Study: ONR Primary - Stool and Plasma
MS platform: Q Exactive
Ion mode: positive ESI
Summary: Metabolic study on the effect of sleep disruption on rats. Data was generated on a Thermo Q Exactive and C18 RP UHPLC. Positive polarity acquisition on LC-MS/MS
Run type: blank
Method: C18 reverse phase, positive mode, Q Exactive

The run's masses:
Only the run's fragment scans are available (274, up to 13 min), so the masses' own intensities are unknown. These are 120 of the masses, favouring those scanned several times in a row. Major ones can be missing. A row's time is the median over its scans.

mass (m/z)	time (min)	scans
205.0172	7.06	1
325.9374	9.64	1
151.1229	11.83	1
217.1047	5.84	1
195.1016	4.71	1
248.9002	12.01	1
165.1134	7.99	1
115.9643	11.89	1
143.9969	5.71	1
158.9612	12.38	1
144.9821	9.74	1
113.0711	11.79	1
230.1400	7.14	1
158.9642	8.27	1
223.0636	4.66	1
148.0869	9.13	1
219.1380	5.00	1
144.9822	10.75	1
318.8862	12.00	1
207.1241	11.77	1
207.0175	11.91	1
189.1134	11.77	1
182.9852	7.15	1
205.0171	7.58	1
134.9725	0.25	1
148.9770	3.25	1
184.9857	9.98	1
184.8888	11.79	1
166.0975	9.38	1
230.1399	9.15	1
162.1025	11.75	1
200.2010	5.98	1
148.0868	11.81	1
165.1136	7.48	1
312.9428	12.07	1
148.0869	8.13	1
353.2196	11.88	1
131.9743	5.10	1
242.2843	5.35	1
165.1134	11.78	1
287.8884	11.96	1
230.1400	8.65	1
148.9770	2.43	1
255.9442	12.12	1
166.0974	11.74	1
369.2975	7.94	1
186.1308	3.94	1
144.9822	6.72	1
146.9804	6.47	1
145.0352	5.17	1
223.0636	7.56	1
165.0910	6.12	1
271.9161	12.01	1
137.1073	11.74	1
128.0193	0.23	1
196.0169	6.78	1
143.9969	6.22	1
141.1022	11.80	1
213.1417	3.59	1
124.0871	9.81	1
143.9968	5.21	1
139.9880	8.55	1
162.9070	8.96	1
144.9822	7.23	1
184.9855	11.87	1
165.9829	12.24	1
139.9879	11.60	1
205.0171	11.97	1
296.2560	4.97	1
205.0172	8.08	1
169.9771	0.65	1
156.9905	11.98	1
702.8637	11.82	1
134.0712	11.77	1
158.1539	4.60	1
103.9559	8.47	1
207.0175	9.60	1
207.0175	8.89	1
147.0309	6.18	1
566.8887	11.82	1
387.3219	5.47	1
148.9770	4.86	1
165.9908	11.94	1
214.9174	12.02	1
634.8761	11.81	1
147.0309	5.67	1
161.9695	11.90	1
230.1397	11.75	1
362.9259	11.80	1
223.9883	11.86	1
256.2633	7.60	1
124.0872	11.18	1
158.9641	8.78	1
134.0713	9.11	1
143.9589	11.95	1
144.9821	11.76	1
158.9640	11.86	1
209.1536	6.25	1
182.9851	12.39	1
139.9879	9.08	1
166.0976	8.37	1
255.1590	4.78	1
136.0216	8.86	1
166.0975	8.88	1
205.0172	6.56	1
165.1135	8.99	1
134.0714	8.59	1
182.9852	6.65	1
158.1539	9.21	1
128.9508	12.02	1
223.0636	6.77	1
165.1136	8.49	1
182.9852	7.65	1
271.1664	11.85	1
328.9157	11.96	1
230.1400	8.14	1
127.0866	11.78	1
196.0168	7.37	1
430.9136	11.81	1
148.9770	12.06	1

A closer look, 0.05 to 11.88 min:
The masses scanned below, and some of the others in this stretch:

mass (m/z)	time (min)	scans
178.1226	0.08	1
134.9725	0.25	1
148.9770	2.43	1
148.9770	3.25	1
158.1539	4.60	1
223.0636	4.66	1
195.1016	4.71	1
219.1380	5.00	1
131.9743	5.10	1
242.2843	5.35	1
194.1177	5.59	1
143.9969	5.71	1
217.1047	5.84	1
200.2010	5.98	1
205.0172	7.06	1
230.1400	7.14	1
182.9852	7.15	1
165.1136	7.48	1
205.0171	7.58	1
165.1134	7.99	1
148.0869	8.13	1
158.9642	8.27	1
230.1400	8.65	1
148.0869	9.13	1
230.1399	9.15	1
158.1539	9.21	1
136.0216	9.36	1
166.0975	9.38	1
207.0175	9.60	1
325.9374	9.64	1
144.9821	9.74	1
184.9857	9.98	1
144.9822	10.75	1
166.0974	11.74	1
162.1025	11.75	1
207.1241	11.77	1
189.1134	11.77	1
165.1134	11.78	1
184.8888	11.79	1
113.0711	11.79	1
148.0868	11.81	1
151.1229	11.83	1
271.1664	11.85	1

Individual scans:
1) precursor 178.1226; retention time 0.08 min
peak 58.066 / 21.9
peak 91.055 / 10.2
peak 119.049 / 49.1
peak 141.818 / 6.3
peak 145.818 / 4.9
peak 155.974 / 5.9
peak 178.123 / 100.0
Composition C11H16NO+; not identified further. (p = 1.00).
Chance of each structure for C11H16NO [M]+: (3-formylphenyl)methyl-trimethylazanium, C[N+](C)(C)Cc1cccc(C=O)c1, p=0.34; (2-formylphenyl)methyl-trimethylazanium, C[N+](C)(C)Cc1ccccc1C=O, p=0.27; trimethyl(phenacyl)azanium, C[N+](C)(C)CC(=O)c1ccccc1, p=0.16; (4-formylphenyl)methyl-trimethylazanium, C[N+](C)(C)Cc1ccc(C=O)cc1, p=0.04; none of these, p=0.19

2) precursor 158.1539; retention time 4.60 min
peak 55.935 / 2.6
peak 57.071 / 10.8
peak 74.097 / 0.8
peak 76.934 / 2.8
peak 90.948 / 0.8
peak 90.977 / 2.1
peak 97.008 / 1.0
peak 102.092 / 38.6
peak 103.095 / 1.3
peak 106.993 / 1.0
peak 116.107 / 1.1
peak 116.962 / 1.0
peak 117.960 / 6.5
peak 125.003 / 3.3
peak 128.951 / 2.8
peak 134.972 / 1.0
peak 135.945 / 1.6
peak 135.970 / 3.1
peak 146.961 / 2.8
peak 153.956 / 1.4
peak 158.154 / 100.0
C9H20NO+; most likely C9H19NO as [M+H]+. No structure assigned. (p = 0.92)

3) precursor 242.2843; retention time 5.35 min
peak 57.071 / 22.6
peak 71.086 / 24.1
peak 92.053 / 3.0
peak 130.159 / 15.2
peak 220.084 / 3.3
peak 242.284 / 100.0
Composition C16H36N+; not identified further. (p = 1.00) Likely class: Organonitrogen compounds.

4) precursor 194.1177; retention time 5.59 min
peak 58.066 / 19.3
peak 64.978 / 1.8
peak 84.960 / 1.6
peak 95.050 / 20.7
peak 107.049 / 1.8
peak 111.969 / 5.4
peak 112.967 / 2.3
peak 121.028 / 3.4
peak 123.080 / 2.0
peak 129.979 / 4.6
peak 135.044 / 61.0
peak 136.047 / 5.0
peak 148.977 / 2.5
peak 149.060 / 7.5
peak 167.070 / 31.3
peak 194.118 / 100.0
Composition C11H16NO2+; not identified further. (p = 0.97)

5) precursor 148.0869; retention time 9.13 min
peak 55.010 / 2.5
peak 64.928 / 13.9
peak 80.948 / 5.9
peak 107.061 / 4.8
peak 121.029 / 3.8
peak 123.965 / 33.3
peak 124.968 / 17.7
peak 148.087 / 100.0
Ion formula probably C8H10N3+.

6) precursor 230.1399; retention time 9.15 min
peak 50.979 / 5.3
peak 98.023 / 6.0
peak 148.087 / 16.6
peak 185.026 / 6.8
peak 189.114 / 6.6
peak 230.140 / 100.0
Ion formula probably C12H16N5+. (p = 0.73)

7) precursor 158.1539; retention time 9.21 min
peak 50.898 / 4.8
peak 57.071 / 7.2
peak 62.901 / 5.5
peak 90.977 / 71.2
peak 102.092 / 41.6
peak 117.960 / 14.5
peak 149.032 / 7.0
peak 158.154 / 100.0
C9H20NO+; most likely C9H19NO as [M+H]+. No structure assigned.

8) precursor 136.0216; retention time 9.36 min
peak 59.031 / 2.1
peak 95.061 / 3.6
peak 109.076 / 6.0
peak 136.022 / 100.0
Ion formula probably C7H6NS+. This scan alone may not settle the call.

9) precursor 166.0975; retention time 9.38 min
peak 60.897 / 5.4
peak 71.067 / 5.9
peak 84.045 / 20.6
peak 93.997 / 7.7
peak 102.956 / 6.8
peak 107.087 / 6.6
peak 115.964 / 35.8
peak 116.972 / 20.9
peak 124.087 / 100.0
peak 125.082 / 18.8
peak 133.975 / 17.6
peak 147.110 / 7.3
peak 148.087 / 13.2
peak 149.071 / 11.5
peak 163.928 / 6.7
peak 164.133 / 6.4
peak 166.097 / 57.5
C8H12N3O+; most likely C8H11N3O as [M+H]+. No structure assigned. This scan alone may not settle the call. (p = 0.88)

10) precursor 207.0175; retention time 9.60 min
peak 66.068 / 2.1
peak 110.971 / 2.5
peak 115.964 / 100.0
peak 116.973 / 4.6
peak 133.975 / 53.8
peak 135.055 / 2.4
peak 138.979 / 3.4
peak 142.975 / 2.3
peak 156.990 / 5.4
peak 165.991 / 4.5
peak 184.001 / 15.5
Reads as inorganic or metal-containing ion. This scan alone may not settle the call. (p = 0.78)

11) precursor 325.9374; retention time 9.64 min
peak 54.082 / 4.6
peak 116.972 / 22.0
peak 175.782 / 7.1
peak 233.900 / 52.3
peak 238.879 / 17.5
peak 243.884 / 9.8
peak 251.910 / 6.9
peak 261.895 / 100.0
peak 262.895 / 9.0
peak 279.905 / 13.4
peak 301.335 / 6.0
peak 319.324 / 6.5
Reads as inorganic or metal-containing ion. (p = 0.80)

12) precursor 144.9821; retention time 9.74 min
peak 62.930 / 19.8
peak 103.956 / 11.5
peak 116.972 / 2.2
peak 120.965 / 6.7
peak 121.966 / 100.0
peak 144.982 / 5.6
Reads as inorganic or metal-containing ion. (p = 0.80)

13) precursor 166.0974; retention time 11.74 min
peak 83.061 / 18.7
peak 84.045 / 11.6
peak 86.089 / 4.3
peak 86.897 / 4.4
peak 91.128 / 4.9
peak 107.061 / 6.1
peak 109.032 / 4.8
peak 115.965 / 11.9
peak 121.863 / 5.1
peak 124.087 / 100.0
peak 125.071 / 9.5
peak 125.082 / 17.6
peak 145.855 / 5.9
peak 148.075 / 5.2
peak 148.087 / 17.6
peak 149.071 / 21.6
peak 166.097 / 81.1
C8H12N3O+; most likely C8H11N3O as [M+H]+. No structure assigned. (p = 0.94).
Chance of each structure for C8H11N3O [M+H]+: N-(2,5-dimethylpyrimidin-4-yl)acetamide, CC(=O)Nc1nc(C)ncc1C (in silico), p=0.05; N-(4,6-dimethylpyrimidin-2-yl)acetamide, CC(=O)Nc1nc(C)cc(C)n1, p=0.04; CC(=O)Nc1cnc(C)nc1C (in silico), p=0.03; none of these, p=0.88

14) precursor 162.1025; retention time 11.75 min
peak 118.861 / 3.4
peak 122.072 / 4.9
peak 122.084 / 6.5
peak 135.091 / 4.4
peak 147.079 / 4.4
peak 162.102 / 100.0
C9H12N3+; most likely C9H11N3 as [M+H]+. No structure assigned. (p = 0.94).
Chance of each structure for C9H11N3 [M+H]+: 5,6-dimethyl-1H-benzimidazol-2-amine, Cc1cc2nc(N)[nH]c2cc1C, p=0.15; 2-[(4,6-dimethyl-2-pyridinyl)amino]acetonitrile, Cc1cc(C)nc(NCC#N)c1, p=0.04; 6-ethyl-2,3-dihydropyrido[2,3-b]pyrazine, CCc1ccc2c(n1)=NCCN=2, p=0.03; none of these, p=0.78

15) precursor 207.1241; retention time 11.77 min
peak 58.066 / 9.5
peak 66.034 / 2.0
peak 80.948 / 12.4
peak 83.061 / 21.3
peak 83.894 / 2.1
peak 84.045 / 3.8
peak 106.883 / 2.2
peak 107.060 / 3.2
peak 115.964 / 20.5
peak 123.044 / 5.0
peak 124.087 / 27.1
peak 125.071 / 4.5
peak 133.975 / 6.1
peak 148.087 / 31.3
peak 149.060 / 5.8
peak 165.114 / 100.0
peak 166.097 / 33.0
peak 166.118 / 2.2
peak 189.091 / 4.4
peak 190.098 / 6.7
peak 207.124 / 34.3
Composition C10H15N4O+; not identified further. (p = 0.95)

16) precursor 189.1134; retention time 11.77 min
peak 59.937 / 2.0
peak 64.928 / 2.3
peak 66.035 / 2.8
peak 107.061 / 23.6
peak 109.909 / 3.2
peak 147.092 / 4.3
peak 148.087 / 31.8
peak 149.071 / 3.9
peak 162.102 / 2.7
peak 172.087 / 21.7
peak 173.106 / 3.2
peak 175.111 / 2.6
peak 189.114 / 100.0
Composition C10H13N4+; not identified further. (p = 0.99)

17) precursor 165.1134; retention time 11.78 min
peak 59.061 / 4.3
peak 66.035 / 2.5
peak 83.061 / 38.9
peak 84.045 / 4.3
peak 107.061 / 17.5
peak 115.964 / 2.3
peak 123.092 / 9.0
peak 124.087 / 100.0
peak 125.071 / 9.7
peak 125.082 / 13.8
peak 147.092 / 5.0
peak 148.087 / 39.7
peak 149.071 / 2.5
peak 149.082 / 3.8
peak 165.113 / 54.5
Composition C8H13N4+; not identified further. (p = 1.00)

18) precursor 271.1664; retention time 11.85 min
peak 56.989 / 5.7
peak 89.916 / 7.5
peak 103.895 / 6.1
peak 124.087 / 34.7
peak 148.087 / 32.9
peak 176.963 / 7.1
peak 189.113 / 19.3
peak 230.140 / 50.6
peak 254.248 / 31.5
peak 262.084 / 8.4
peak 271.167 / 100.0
Composition C14H19N6+; not identified further. This ion alone may not settle the call. (p = 0.96)

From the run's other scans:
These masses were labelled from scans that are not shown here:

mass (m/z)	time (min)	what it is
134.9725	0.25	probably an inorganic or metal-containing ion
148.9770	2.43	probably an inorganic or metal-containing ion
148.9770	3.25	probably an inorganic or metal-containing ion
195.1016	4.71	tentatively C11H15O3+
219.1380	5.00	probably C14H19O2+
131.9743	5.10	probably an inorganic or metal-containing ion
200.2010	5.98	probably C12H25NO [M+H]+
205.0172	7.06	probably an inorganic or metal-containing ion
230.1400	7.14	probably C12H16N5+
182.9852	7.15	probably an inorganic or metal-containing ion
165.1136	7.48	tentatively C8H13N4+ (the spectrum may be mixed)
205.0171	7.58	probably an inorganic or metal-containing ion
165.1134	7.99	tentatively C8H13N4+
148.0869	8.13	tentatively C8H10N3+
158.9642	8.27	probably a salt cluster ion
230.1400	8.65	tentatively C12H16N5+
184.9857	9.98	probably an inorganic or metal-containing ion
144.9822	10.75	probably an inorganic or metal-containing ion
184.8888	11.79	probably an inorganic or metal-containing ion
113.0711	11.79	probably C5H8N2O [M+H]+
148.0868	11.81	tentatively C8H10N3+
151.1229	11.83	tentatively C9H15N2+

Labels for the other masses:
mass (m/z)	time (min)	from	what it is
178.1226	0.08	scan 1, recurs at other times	C11H16NO+ (perhaps background, or a peak's tail)
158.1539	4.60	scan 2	probably C9H19NO [M+H]+
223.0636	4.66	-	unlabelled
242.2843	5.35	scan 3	C16H36N+
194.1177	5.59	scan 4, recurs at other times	C11H16NO2+ (perhaps background, or a peak's tail)
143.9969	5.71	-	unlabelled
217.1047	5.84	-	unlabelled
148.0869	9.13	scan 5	tentatively C8H10N3+
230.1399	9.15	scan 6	tentatively C12H16N5+
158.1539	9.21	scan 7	probably C9H19NO [M+H]+
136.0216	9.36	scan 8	tentatively C7H6NS+
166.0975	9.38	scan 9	probably C8H11N3O [M+H]+
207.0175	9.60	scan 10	probably an inorganic or metal-containing ion
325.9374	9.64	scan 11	probably an inorganic or metal-containing ion
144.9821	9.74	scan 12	probably an inorganic or metal-containing ion
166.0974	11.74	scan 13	probably C8H11N3O [M+H]+
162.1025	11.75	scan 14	probably C9H11N3 [M+H]+
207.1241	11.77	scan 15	C10H15N4O+
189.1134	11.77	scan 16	C10H13N4+
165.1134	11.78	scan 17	C8H13N4+
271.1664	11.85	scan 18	probably C14H19N6+